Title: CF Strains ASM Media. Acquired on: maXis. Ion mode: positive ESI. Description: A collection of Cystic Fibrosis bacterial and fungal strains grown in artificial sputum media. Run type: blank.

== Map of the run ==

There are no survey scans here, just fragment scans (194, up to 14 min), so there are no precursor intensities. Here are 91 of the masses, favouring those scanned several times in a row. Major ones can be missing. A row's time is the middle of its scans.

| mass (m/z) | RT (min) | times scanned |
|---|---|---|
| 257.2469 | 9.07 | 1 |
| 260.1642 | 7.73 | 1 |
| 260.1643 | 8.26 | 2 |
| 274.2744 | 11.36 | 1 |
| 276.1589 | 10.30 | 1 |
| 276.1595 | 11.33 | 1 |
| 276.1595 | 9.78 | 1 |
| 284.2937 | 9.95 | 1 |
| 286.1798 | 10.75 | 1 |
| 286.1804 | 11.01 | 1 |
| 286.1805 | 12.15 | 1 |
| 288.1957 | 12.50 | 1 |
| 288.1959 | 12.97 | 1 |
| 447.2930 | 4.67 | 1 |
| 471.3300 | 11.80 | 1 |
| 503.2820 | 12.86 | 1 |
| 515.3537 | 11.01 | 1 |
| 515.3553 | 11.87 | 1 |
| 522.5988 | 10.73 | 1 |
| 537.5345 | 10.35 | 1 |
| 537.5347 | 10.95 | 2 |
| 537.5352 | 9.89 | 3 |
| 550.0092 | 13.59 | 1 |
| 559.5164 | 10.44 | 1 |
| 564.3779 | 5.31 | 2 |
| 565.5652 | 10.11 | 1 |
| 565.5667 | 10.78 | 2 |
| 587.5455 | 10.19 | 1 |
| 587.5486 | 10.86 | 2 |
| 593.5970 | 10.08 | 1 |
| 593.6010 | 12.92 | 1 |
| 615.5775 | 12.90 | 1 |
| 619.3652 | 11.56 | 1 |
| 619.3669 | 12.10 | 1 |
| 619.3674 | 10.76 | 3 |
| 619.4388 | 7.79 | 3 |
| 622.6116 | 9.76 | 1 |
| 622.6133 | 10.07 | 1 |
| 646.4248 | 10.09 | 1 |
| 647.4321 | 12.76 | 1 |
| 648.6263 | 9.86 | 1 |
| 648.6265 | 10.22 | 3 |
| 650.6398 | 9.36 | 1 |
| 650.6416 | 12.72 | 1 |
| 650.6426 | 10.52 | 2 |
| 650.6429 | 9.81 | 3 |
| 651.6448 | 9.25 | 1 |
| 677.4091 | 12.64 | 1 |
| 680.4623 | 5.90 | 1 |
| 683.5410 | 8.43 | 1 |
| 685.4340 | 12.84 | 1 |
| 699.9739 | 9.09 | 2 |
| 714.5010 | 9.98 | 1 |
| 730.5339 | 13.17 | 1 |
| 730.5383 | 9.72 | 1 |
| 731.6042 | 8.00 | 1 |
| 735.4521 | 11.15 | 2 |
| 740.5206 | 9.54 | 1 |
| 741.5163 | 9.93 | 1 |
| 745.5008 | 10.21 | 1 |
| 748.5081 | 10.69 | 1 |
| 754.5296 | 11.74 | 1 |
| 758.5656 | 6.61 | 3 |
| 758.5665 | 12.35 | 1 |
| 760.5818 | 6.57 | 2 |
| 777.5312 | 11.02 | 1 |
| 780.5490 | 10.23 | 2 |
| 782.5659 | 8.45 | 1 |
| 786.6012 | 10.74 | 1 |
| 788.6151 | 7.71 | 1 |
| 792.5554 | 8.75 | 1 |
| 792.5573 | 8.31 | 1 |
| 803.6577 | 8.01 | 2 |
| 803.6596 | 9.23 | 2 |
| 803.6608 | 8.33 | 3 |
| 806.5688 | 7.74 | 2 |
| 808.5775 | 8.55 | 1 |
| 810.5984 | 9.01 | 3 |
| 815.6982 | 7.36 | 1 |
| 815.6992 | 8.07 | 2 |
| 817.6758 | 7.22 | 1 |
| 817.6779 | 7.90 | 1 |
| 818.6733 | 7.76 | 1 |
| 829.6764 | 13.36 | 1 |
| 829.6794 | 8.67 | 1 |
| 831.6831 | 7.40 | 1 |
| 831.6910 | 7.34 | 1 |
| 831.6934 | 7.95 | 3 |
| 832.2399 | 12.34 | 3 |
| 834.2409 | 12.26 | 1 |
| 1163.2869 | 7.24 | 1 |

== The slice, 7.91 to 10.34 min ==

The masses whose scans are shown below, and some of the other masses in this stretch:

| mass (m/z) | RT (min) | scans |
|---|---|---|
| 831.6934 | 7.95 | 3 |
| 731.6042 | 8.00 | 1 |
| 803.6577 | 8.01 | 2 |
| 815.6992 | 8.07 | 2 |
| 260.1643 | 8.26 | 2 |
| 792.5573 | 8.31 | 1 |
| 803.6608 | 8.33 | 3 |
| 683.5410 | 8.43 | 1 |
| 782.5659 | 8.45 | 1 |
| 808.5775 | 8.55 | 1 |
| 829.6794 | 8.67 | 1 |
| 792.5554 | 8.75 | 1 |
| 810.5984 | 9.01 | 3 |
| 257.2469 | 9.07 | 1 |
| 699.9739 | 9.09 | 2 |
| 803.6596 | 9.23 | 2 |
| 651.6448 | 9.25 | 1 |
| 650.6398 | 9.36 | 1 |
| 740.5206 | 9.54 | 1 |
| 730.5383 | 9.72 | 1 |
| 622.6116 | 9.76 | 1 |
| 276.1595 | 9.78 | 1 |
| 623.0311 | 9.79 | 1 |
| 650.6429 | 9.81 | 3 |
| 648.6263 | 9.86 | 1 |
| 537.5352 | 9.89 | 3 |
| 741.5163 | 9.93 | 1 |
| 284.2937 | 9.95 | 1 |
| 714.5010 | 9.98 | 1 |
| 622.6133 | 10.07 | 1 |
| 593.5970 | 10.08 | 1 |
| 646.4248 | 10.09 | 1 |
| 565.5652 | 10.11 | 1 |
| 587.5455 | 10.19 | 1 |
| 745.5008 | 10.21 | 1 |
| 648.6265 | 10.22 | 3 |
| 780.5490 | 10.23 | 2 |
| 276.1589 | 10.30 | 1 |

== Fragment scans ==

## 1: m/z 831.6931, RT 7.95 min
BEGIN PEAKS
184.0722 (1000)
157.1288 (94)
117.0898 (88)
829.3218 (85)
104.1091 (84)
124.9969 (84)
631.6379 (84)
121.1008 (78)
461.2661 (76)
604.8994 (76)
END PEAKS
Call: Tentative composition C47H96N2O7P+.
Peak formulas, by exact mass:
631.6379: C43H83O2+
184.0722: C5H15NO4P+
124.9969: C4HN2O3+
121.1008: C9H13+
117.0898: C6H13O2+

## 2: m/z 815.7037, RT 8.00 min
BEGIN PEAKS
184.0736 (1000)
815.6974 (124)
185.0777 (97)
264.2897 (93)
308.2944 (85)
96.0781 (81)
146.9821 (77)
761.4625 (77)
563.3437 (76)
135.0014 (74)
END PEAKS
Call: Likely the lipid SM 42:1;O2 (C47H95N2O6P, [M+H]+).
Peak formulas, by exact mass:
815.6974: C47H96N2O6P+ precursor
308.2944: C20H38NO+
184.0736: C5H15NO4P+

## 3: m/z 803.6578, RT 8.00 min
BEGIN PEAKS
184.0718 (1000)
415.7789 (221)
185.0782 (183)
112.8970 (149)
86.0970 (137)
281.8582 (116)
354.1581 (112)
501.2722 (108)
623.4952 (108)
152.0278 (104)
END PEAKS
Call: Tentative composition C45H92N2O7P+. A better scan would help confirm this.

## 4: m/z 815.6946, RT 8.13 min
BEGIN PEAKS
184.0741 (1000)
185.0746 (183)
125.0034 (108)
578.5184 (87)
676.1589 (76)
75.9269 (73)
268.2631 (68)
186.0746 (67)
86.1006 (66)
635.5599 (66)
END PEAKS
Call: Likely the lipid SM 42:1;O2 (C47H95N2O6P, [M+H]+).
Peak formulas, by exact mass:
268.2631: C17H34NO+
184.0741: C5H15NO4P+

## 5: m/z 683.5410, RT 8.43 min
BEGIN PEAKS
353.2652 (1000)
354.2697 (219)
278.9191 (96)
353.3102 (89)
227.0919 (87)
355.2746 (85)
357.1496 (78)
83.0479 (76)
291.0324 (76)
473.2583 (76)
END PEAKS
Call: Tentative composition C38H76NaO8+. A better scan would help confirm this.
Peak formulas, by exact mass:
353.2652: C19H38NaO4+
227.0919: C11H15O5+

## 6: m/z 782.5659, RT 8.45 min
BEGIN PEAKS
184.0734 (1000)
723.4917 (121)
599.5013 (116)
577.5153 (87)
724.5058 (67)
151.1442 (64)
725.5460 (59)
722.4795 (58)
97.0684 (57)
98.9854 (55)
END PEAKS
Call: C44H81NO8P+; most likely C44H80NO8P as [M+H]+. No structure assigned.
Peak formulas, by exact mass:
725.5460: C42H78O7P+ (loss of C2H3NO)
723.4917: C41H72O8P+ (loss of C3H9N)
599.5013: C39H67O4+
184.0734: C5H15NO4P+
98.9854: H4O4P+

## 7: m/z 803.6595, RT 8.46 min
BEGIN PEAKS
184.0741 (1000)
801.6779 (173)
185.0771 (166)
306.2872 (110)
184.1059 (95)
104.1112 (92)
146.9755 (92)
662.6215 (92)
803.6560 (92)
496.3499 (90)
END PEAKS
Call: Tentative composition C45H92N2O7P+. A better scan would help confirm this.
Peak formulas, by exact mass:
803.6560: C45H92N2O7P+ precursor
662.6215: C39H85NO4P+
184.0741: C5H15NO4P+

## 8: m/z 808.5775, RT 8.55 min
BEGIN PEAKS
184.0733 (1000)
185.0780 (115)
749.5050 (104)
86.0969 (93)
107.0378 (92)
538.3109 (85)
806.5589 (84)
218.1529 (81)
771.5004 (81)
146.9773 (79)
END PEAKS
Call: Precursor loses C3H9N to 749.5050. Small ions: 86.0969 C5H12N+.

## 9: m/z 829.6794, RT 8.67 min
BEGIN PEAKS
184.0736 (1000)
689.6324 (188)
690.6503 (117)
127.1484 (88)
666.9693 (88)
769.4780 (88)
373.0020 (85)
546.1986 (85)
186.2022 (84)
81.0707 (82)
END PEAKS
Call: Likely the lipid SM 42:2;O3 (C47H93N2O7P, [M+H]+).
Peak formulas, by exact mass:
690.6503: C41H89NO4P+
184.0736: C5H15NO4P+
127.1484: C9H19+
81.0707: C6H9+

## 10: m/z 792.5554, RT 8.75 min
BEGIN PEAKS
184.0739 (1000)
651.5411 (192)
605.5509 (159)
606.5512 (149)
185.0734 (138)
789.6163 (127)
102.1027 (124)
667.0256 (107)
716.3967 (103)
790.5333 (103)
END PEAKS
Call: Tentative composition C45H79NO8P+.
Peak formulas, by exact mass:
605.5509: C39H73O4+
184.0739: C5H15NO4P+

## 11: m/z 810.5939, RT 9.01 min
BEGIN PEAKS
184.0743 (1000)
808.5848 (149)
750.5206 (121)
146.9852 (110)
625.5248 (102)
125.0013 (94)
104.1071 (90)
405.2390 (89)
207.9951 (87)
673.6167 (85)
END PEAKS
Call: A weak lead: PC 38:4, C46H84NO8P, [M+H]+. A better scan would help confirm this.
Peak formulas, by exact mass:
673.6167: C44H81O4+
146.9852: C4H4O4P+
104.1071: C5H14NO+

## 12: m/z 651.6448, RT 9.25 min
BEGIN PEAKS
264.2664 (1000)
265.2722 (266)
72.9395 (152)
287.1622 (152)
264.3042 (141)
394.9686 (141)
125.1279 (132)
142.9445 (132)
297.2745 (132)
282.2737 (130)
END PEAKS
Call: Tentative composition C42H84NO3+. What was isolated is the M+1 isotope of that ion.

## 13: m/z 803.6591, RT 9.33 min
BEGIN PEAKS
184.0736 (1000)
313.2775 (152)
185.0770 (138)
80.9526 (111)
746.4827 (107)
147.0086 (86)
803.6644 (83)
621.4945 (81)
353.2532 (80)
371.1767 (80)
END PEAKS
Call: Tentative composition C45H92N2O7P+. A better scan would help confirm this.
Peak formulas, by exact mass:
803.6644: C45H92N2O7P+ precursor
621.4945: C33H70N2O6P+
184.0736: C5H15NO4P+

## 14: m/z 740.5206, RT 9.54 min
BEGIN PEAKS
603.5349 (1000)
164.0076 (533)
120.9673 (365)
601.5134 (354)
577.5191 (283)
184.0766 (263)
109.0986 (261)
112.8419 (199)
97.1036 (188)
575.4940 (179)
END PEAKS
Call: A weak lead: PE 34:1, C39H76NO8P, [M+Na]+.
Peak formulas, by exact mass:
603.5349: C37H72NaO4+
184.0766: C12H10NO+
164.0076: C2H8NNaO4P+
120.9673: C2H2O4P+

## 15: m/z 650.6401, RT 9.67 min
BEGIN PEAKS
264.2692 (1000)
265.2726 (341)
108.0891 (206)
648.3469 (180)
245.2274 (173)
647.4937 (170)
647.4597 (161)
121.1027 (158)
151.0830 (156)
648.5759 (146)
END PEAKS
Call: Tentative composition C42H84NO3+. A better scan would help confirm this. Much of the strong signal is not assigned to this ion.

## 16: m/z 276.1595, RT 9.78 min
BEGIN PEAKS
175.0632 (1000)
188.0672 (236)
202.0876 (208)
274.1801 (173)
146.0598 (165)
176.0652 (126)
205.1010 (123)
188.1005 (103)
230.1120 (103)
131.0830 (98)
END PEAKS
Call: C16H22NO3+; most likely C16H21NO3 as [M+H]+. No structure assigned. A better scan would help confirm this.
Peak formulas, by exact mass:
205.1010: C16H13+
202.0876: C12H12NO2+ (loss of C4H10O)
146.0598: C9H8NO+

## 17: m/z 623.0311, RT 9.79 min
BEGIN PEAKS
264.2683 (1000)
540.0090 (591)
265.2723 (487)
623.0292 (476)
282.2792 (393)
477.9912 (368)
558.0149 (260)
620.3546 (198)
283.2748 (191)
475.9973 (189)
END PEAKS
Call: Unknown.

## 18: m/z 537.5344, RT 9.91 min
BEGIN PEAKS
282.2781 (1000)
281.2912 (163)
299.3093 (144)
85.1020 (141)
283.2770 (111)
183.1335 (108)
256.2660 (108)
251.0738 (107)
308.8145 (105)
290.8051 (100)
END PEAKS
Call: Tentative composition C34H69N2O2+. A better scan would help confirm this.
Peak formulas, by exact mass:
282.2781: C18H36NO+
85.1020: C6H13+
Candidates for C34H68N2O2 [M+H]+, with the chance of each:
24% N-[2-(hexadecanoylamino)ethyl]hexadecanamide, CCCCCCCCCCCCCCCC(=O)NCCNC(=O)CCCCCCCCCCCCCCC
76% something else

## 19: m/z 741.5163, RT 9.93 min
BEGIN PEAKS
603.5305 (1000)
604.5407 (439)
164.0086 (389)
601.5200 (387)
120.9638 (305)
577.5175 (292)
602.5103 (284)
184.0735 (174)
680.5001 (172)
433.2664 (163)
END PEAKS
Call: Unassigned.

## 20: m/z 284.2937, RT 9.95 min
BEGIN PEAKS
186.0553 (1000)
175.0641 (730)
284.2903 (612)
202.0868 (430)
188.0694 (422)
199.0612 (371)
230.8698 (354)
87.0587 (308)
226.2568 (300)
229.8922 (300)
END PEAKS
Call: No annotation.

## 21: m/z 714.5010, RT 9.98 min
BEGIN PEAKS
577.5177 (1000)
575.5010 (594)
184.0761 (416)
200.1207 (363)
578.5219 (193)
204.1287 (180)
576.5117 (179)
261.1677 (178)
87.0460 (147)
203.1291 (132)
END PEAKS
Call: A weak lead: PE 32:0, C37H74NO8P, [M+Na]+. Another ion of the same compound would help confirm this.
Peak formulas, by exact mass:
577.5177: C35H70NaO4+
576.5117: C33H71NO4P+
575.5010: C35H68NaO4+
261.1677: C13H25O5+
203.1291: C10H19O4+
184.0761: C12H10NO+

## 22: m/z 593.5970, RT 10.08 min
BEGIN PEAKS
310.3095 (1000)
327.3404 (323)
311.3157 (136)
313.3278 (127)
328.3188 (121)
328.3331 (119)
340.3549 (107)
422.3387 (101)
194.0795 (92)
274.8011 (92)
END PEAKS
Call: C38H77N2O2+; most likely C38H76N2O2 as [M+H]+. No structure assigned.
Peak formulas, by exact mass:
340.3549: C22H46NO+
328.3188: C20H42NO2+
310.3095: C20H40NO+
Candidates for C38H76N2O2 [M+H]+, with the chance of each:
45% CCCCCCCCCCCCCCCCCC(=O)NCCNC(=O)CCCCCCCCCCCCCCCCC
6% CC(C)CCCCCCCCCCCCCCC(=O)NCCNC(=O)CCCCCCCCCCCCCCC(C)C
49% something else

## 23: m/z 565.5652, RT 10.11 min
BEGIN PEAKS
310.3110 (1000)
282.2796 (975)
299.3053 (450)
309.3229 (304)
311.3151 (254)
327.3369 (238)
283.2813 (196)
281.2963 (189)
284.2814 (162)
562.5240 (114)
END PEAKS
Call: Likely N-[2-(hexadecanoylamino)ethyl]octadecanamide, CCCCCCCCCCCCCCCCCC(=O)NCCNC(=O)CCCCCCCCCCCCCCC or a close isomer (C36H72N2O2, [M+H]+). Class: Fatty Acyls. A better scan would help confirm this.
Peak formulas, by exact mass:
327.3369: C20H43N2O+
310.3110: C20H40NO+
299.3053: C18H39N2O+
282.2796: C18H36NO+
281.2963: C18H37N2+

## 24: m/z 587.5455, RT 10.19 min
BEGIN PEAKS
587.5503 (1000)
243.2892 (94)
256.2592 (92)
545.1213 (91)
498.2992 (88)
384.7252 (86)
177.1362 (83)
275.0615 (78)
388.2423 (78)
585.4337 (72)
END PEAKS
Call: Appears at about the same time as scan 23, and together they fit one molecule, C36H72N2O2, as [M+H]+ there and [M+Na]+ here. That would make the ion C36H72N2NaO2+.

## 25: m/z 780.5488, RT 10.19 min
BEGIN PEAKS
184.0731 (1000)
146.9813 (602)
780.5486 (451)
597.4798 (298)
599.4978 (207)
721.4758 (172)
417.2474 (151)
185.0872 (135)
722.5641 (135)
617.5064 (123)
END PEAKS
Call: Tentative composition C42H80NNaO8P+. A better scan would help confirm this.
Peak formulas, by exact mass:
780.5486: C42H80NNaO8P+ precursor
721.4758: C39H71NaO8P+ (loss of C3H9N)
146.9813: C2H5NaO4P+

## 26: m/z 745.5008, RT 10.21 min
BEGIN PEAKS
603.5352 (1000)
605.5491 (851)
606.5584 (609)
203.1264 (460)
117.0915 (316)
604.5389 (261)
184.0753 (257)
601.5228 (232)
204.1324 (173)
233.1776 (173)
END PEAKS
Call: Tentative composition C38H75NaO10P+. The call may need more than this one scan.
Peak formulas, by exact mass:
605.5491: C37H74NaO4+
603.5352: C37H72NaO4+
203.1264: C10H19O4+
117.0915: C6H13O2+

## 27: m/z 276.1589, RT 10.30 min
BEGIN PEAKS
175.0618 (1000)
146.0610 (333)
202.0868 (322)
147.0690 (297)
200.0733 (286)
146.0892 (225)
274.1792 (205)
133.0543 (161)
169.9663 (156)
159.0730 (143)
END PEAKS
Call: C16H22NO3+; most likely C16H21NO3 as [M+H]+. No structure assigned.

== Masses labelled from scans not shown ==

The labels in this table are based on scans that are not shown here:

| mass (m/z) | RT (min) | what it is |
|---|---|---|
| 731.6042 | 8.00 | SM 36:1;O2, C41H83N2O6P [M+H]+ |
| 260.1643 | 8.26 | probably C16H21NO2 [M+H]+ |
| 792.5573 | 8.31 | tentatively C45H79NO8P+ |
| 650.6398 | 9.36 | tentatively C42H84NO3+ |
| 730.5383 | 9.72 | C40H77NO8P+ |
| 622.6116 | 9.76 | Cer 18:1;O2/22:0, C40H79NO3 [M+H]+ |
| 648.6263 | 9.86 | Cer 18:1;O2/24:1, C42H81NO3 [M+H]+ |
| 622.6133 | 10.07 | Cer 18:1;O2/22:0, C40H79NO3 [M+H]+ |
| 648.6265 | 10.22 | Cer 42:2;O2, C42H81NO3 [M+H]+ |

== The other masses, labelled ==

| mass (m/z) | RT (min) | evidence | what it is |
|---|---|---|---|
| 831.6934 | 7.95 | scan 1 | tentatively C47H96N2O7P+ |
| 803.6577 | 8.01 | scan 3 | tentatively C45H92N2O7P+ |
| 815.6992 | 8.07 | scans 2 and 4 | likely SM 42:1;O2, C47H95N2O6P [M+H]+ |
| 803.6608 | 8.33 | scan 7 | tentatively C45H92N2O7P+ |
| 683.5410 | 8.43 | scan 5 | tentatively C38H76NaO8+ |
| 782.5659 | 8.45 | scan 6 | probably C44H80NO8P [M+H]+ |
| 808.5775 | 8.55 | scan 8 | no label |
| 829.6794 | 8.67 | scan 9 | likely SM 42:2;O3, C47H93N2O7P [M+H]+ |
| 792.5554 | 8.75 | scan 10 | tentatively C45H79NO8P+ |
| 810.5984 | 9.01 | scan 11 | tentatively PC 38:4, C46H84NO8P [M+H]+ |
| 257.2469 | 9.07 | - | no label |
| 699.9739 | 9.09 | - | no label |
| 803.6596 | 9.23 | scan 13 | tentatively C45H92N2O7P+ |
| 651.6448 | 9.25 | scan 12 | perhaps an isotope peak of C42H84NO3+ |
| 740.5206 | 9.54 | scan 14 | tentatively PE 34:1, C39H76NO8P [M+Na]+ |
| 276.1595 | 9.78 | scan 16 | probably C16H21NO3 [M+H]+ |
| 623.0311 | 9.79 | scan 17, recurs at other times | no label (perhaps background, or a peak's tail) |
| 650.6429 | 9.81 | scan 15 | tentatively C42H84NO3+ (the spectrum may be mixed) |
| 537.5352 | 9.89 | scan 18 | tentatively C34H69N2O2+ |
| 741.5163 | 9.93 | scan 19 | no label |
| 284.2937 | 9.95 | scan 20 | no label |
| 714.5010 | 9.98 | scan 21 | tentatively PE 32:0, C37H74NO8P [M+Na]+ |
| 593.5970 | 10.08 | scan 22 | probably C38H76N2O2 [M+H]+ |
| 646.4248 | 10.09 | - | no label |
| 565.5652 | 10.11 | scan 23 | likely N-[2-(hexadecanoylamino)ethyl]octadecanamide or an isomer, C36H72N2O2 [M+H]+, usually a lab contaminant |
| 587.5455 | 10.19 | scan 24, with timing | probably [M+Na]+ of the molecule that gives 565.5652 (likely N-[2-(hexadecanoylamino)ethyl]octadecanamide or an isomer), usually a lab contaminant |
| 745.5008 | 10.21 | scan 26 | tentatively C38H75NaO10P+ |
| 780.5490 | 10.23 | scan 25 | tentatively C42H80NNaO8P+ |
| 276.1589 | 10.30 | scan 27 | probably C16H21NO3 [M+H]+ |

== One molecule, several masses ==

- At 10.11 min, 2 masses probably come from one molecule, likely N-[2-(hexadecanoylamino)ethyl]octadecanamide or an isomer (C36H72N2O2), usually a lab contaminant: 565.5652 [M+H]+ and 587.5455 [M+Na]+.